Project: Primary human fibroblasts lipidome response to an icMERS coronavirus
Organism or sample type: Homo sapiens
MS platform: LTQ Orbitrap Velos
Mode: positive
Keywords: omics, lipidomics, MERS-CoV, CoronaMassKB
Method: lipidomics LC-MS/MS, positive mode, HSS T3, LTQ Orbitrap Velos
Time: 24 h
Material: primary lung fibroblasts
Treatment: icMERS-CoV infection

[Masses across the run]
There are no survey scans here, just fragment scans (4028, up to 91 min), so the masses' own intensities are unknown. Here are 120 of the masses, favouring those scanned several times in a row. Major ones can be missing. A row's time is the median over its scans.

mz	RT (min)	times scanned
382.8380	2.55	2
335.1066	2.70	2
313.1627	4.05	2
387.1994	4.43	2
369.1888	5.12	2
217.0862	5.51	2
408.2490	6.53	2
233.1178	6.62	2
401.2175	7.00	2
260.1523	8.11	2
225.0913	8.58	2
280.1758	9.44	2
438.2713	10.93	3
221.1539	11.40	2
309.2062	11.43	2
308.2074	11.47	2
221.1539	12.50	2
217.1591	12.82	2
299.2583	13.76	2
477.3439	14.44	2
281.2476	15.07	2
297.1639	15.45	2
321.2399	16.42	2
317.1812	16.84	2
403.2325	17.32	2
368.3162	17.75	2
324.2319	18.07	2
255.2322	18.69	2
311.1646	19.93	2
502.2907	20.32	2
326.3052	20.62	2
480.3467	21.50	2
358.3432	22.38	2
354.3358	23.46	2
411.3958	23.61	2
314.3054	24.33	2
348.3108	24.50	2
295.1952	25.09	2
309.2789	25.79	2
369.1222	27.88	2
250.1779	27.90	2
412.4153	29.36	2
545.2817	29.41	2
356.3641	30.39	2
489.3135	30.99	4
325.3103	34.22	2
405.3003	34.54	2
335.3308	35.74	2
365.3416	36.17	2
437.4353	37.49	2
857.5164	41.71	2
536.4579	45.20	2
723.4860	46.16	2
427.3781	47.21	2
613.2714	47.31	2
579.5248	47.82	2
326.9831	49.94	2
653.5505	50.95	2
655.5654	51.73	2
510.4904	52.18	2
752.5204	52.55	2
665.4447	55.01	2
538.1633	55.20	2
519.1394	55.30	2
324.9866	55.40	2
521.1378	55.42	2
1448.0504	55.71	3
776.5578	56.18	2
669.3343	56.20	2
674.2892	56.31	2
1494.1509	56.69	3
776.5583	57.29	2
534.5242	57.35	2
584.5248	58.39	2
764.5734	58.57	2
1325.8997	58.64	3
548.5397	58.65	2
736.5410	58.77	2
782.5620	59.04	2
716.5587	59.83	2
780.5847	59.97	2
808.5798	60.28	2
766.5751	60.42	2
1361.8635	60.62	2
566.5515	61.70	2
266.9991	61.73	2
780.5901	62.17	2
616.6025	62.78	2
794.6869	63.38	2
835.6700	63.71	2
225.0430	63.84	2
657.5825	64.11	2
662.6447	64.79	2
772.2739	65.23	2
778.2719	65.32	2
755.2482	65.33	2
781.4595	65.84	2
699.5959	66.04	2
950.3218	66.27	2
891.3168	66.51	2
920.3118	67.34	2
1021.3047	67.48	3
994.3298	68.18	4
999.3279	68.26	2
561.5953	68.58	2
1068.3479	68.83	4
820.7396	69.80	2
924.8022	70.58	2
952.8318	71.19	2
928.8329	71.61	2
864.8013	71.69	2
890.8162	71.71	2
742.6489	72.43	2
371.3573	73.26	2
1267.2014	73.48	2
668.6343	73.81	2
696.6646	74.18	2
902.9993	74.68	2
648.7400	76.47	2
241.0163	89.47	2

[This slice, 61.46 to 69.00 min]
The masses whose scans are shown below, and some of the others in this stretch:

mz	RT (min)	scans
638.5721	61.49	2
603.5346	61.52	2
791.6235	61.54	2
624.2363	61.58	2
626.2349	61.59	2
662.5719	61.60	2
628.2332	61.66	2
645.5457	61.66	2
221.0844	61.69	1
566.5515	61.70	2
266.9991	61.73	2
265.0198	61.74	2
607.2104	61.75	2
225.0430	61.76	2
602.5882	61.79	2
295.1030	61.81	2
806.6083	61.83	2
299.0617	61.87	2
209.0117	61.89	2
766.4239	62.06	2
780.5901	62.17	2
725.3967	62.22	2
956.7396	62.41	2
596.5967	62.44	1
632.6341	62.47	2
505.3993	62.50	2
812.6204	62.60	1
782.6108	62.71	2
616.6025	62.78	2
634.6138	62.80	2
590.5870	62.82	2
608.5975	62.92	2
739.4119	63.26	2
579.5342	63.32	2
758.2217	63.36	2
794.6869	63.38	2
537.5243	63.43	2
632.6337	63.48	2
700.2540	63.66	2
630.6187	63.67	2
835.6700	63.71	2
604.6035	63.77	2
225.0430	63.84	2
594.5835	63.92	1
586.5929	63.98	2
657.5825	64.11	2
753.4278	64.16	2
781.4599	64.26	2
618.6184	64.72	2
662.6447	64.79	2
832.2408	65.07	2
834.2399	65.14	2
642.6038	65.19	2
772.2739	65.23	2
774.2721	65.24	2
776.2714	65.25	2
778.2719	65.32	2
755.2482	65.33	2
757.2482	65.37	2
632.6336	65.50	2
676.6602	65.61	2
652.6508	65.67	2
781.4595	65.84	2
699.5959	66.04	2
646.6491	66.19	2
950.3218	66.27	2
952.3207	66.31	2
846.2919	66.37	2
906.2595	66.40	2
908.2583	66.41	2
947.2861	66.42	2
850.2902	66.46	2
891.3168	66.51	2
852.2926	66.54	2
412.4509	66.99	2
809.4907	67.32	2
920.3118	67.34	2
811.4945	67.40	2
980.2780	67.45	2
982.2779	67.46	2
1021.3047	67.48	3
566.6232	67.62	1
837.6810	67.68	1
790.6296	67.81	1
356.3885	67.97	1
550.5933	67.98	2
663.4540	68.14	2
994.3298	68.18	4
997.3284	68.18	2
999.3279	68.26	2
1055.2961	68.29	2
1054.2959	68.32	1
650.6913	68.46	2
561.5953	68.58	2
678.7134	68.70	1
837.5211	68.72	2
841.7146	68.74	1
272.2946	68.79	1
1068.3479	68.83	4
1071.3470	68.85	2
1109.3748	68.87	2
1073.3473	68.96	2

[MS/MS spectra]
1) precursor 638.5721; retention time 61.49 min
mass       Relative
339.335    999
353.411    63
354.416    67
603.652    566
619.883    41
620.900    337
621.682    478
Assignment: Ion formula probably C39H76NO5+. A better scan would help confirm this. Much of the strong signal is not assigned to this ion.

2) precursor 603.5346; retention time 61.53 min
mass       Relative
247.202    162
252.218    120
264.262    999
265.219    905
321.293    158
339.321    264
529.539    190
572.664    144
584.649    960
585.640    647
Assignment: Ion formula probably C39H71O4+. Much of the strong signal is not assigned to this ion.

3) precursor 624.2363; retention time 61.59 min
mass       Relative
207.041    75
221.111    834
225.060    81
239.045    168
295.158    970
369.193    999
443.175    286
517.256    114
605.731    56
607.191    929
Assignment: Likely siloxane background ion. A better scan would help confirm this. Estimated probability 0.93.

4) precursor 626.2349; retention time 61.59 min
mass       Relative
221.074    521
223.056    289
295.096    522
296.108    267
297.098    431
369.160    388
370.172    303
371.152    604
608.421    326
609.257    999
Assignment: Likely siloxane background ion. A better scan would help confirm this. Estimated probability 0.93.

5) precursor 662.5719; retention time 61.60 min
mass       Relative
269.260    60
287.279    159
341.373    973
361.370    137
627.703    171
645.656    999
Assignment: Ion formula C41H76NO5+; adduct and structure open. A better scan would help confirm this. Much of the strong signal is not assigned to this ion.

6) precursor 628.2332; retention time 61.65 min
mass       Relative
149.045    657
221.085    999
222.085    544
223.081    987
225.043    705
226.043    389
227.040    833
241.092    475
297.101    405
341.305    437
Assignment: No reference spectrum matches. No formula scored well.

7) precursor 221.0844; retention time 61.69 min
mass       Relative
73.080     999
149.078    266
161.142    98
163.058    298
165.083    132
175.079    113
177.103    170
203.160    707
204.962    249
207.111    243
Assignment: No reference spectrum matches. No formula scored well. Mass differences fit CH2O2 to 175.079.

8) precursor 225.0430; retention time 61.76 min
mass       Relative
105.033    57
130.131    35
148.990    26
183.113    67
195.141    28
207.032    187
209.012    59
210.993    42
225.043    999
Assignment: Likely siloxane background ion. Estimated probability 0.95.

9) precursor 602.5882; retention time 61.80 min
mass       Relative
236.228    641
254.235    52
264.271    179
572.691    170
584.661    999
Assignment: Ion formula probably C40H76NO2+. A better scan would help confirm this. Much of the strong signal is not assigned to this ion.

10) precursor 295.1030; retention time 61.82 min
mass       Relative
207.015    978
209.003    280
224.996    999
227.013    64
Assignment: Likely siloxane background ion. A better scan would help confirm this. Estimated probability 0.93.

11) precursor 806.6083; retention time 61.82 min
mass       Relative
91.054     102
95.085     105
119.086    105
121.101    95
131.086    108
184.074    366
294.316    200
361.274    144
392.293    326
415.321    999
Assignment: Ion formula C47H85NO7P+; adduct and structure open. Estimated probability 0.99.
Assigned peaks: m/z 91.054 C7H7+; m/z 95.085 C7H11+; m/z 119.086 C9H11+; m/z 121.101 C9H13+; m/z 131.086 C10H11+; m/z 184.074 C5H15NO4P+; m/z 294.316 C20H40N+; m/z 361.274 C23H37O3+; m/z 392.293 C20H43NO4P+; m/z 415.321 C27H43O3+

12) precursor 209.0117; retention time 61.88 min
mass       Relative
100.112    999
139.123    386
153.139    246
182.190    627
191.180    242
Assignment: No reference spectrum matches. No formula scored well.

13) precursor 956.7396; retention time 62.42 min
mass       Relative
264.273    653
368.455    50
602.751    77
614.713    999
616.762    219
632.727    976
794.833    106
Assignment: Ion formula probably C54H102NO12+. A better scan would help confirm this.

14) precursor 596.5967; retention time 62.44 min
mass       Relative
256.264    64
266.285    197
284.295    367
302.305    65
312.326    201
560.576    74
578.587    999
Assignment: Cer 38:0;O2, C38H77NO3, [M+H]+ (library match).
Assigned peaks: m/z 256.264 C16H34NO+; m/z 266.285 C18H36N+; m/z 284.295 C18H38NO+; m/z 302.305 C18H40NO2+; m/z 312.326 C20H42NO+; m/z 560.576 C38H74NO+; m/z 578.587 C38H76NO2+

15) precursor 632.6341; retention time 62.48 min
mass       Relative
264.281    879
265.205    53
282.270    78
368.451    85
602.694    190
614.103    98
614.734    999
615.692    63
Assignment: Ion formula C42H82NO2+; adduct and structure open. A better scan would help confirm this.

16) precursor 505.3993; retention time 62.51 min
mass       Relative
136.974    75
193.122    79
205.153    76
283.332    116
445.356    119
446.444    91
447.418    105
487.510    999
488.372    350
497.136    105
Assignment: Ion formula probably C30H53N2O4+. A better scan would help confirm this.

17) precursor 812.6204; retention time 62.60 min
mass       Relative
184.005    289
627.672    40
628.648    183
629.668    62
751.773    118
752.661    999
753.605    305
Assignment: Ion formula probably C46H87NO8P+. A better scan would help confirm this. Much of the strong signal is not assigned to this ion.

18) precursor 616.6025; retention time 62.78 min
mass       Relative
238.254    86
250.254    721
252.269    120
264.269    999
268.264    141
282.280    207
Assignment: Ion formula C41H78NO2+; adduct and structure open. Estimated probability 0.99.
Assigned peaks: m/z 238.254 C16H32N+; m/z 250.254 C17H32N+; m/z 252.269 C17H34N+; m/z 264.269 C18H34N+; m/z 268.264 C17H34NO+; m/z 282.280 C18H36NO+

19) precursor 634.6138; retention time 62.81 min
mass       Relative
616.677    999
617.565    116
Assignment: Ion formula C41H80NO3+; adduct and structure open. A better scan would help confirm this. Much of the strong signal is not assigned to this ion.

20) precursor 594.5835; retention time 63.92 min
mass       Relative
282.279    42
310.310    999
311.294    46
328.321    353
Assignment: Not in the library, but it fragments like Cer 36:0;O2 offset by +26.0157 = +C2H2. Ion C38H76NO3+, neutral C38H75NO3. The link is tentative.
Assigned peaks: m/z 282.279 C18H36NO+; m/z 310.310 C20H40NO+; m/z 328.321 C20H42NO2+

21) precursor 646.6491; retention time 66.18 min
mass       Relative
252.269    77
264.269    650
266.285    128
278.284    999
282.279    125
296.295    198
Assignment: [M+H-H2O]+ of Cer 43:1;O2, C43H85NO3 (rule-based lipid annotation). Sum composition; the individual chains are not resolved.
Assigned peaks: m/z 252.269 C17H34N+; m/z 264.269 C18H34N+; m/z 266.285 C18H36N+; m/z 278.284 C19H36N+; m/z 282.279 C18H36NO+; m/z 296.295 C19H38NO+

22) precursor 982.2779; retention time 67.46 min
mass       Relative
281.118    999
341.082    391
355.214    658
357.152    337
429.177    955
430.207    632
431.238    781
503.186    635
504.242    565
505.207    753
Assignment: Likely siloxane background ion. A better scan would help confirm this. Estimated probability 0.93.

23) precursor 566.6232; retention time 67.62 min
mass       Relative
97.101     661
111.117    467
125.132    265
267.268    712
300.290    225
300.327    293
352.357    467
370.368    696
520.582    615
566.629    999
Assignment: Ion C38H80NO+, likely [M+H]+ of C38H79NO; structure open. Estimated probability 0.74.
Structure candidates for C38H79NO [M+H]+, most likely first: CCCCCCCCCCCCCCCCCCC[NH+]([O-])CCCCCCCCCCCCCCCCCCC (in silico) 11%; something else 89%
Assigned peaks: m/z 97.101 C7H13+; m/z 111.117 C8H15+; m/z 125.132 C9H17+; m/z 267.268 C18H35O+; m/z 300.327 C19H42NO+; m/z 520.582 C36H74N+; m/z 566.629 C38H80NO+ (precursor)

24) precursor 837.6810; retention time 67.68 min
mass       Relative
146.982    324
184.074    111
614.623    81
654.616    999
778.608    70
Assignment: Probably SM 42:1;O2, C47H95N2O6P, as [M+Na]+. Estimated probability 0.81.
Assigned peaks: m/z 146.982 C2H5NaO4P+; m/z 778.608 C44H86NNaO6P+

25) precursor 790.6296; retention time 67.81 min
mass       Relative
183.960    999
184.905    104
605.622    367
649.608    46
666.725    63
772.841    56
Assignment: Ion formula probably C44H89NO8P+. Much of the strong signal is not assigned to this ion.

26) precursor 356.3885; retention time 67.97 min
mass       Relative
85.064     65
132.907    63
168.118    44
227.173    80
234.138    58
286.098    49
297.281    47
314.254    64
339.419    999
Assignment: Ion formula probably C23H50NO+. A better scan would help confirm this. Much of the strong signal is not assigned to this ion.

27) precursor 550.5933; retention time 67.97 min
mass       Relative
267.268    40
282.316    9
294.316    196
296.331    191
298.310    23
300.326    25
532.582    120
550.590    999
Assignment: Ion formula C37H76NO+; adduct and structure open. Estimated probability 0.95.
Assigned peaks: m/z 267.268 C18H35O+; m/z 282.316 C19H40N+; m/z 294.316 C20H40N+; m/z 296.331 C20H42N+; m/z 298.310 C19H40NO+; m/z 300.326 C19H42NO+; m/z 532.582 C37H74N+; m/z 550.590 C37H76NO+ (precursor)

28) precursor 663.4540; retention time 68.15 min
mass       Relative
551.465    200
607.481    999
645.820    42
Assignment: Ion formula C42H64O4P+; adduct and structure open. A better scan would help confirm this. Much of the strong signal is not assigned to this ion.

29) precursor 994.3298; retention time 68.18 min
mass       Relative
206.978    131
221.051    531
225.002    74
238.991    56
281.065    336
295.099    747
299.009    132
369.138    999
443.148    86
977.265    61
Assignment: Likely siloxane background ion. A better scan would help confirm this. Estimated probability 0.93.

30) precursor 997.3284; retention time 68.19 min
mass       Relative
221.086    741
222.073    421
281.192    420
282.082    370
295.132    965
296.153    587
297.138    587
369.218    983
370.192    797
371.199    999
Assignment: Likely siloxane background ion. A better scan would help confirm this. Estimated probability 0.93.

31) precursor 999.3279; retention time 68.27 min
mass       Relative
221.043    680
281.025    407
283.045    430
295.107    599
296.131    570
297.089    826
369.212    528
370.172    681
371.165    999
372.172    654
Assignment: Likely siloxane background ion. A better scan would help confirm this. Estimated probability 0.93.

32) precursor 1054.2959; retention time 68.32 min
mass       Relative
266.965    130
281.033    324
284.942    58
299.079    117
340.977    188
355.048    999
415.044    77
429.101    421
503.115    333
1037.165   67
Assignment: Likely siloxane background ion. A better scan would help confirm this. Estimated probability 0.93.

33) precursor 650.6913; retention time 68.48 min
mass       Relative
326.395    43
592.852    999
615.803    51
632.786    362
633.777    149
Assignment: Likely inorganic or metal-containing ion. Estimated probability 0.65.

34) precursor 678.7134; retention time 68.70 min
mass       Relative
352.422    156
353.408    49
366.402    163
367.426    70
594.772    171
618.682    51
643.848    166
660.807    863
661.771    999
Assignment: Ion formula probably C45H92NO2+. A better scan would help confirm this.

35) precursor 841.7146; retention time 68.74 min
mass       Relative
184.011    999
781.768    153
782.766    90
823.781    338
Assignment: Ion formula C49H98N2O6P+; adduct and structure open. A better scan would help confirm this.

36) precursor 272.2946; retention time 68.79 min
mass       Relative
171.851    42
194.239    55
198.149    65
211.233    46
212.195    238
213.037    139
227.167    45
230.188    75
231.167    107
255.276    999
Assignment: Ion formula probably C17H38NO+. A better scan would help confirm this. Much of the strong signal is not assigned to this ion.

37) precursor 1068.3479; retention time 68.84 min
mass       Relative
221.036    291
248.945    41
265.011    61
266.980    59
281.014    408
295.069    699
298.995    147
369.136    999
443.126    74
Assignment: Likely siloxane background ion. A better scan would help confirm this. Estimated probability 0.93.

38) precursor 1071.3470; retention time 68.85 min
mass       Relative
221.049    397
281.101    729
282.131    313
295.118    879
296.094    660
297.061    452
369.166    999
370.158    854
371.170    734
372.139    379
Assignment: Likely siloxane background ion. A better scan would help confirm this. Estimated probability 0.93.

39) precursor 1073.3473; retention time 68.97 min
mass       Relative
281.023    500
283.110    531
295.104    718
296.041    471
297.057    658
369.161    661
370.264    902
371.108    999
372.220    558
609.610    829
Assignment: Likely siloxane background ion. A better scan would help confirm this. Estimated probability 0.93.

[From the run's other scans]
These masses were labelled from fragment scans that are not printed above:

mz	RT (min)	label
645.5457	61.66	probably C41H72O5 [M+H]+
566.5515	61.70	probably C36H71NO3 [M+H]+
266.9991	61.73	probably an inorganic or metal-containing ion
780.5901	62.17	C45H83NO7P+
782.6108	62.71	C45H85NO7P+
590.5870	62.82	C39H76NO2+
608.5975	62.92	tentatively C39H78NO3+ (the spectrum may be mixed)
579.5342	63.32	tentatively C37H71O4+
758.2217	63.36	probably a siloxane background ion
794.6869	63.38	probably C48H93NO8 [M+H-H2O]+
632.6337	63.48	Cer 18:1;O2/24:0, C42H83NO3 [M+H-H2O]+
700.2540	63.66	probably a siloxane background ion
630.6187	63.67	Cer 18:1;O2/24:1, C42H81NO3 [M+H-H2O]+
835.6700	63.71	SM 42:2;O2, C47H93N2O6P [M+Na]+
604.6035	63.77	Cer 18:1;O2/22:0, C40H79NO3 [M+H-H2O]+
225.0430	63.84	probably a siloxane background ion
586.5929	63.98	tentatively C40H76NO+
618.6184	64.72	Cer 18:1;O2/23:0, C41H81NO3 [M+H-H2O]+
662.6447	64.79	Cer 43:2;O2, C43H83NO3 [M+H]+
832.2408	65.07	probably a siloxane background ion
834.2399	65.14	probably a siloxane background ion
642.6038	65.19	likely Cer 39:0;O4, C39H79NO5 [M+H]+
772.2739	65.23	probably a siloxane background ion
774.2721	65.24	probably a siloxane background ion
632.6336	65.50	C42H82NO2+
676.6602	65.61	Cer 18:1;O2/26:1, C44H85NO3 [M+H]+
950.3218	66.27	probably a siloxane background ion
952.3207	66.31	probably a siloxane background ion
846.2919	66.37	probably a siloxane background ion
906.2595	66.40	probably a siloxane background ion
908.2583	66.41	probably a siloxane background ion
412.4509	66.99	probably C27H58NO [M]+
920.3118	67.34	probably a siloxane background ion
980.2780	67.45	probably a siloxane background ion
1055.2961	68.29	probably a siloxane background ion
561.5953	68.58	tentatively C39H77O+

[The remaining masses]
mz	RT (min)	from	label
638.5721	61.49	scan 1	tentatively C39H76NO5+ (the spectrum may be mixed)
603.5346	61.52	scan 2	tentatively C39H71O4+ (the spectrum may be mixed)
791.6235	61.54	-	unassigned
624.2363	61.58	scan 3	probably a siloxane background ion
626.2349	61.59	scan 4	probably a siloxane background ion
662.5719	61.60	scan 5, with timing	probably [M+NH4]+ of the molecule that gives 645.5457 (C41H72O5)
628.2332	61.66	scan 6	unassigned
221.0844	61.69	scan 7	unassigned
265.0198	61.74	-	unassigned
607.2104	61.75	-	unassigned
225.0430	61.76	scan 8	probably a siloxane background ion
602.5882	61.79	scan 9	tentatively C40H76NO2+ (the spectrum may be mixed)
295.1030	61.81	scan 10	probably a siloxane background ion
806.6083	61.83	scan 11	C47H85NO7P+
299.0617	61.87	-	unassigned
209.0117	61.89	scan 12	unassigned
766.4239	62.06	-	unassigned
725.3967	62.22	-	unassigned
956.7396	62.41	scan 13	tentatively C54H102NO12+
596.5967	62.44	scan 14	putatively Cer 38:0;O2, C38H77NO3 [M+H]+
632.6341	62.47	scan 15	probably C42H82NO2+
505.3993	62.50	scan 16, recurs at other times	tentatively C30H53N2O4+ (perhaps background, or a peak's tail)
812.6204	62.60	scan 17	tentatively C46H87NO8P+ (the spectrum may be mixed)
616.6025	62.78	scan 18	C41H78NO2+
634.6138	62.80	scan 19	probably C41H80NO3+ (the spectrum may be mixed)
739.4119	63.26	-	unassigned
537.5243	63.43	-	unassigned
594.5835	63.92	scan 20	C38H76NO3+
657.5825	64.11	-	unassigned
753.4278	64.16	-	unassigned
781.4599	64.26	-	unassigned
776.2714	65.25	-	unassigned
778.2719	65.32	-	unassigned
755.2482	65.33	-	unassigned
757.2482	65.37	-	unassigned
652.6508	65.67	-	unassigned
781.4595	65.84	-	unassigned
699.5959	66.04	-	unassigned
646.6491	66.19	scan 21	Cer 43:1;O2, C43H85NO3 [M+H-H2O]+
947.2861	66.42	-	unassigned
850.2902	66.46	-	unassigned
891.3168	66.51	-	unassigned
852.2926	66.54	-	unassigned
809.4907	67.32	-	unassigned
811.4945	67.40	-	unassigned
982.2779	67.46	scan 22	probably a siloxane background ion
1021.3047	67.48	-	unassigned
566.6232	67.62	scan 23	probably C38H79NO [M+H]+
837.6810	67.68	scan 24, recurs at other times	likely SM 42:1;O2, C47H95N2O6P [M+Na]+ (perhaps background, or a peak's tail)
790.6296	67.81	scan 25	tentatively C44H89NO8P+ (the spectrum may be mixed)
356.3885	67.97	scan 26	tentatively C23H50NO+ (the spectrum may be mixed)
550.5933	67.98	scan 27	C37H76NO+
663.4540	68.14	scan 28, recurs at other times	probably C42H64O4P+ (the spectrum may be mixed) (perhaps background, or a peak's tail)
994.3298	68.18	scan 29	probably a siloxane background ion
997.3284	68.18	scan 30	probably a siloxane background ion
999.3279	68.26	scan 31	probably a siloxane background ion
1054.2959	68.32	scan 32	probably a siloxane background ion
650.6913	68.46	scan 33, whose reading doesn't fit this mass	unassigned
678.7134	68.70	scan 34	tentatively C45H92NO2+
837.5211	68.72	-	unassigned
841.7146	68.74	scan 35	probably C49H98N2O6P+
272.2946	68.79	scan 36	tentatively C17H38NO+ (the spectrum may be mixed)
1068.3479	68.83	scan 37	probably a siloxane background ion
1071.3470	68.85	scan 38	probably a siloxane background ion
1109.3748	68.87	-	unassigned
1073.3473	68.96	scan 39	probably a siloxane background ion

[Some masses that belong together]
- At 61.66 min, 2 masses probably come from one molecule, C41H72O5: 645.5457 [M+H]+ and 662.5719 [M+NH4]+.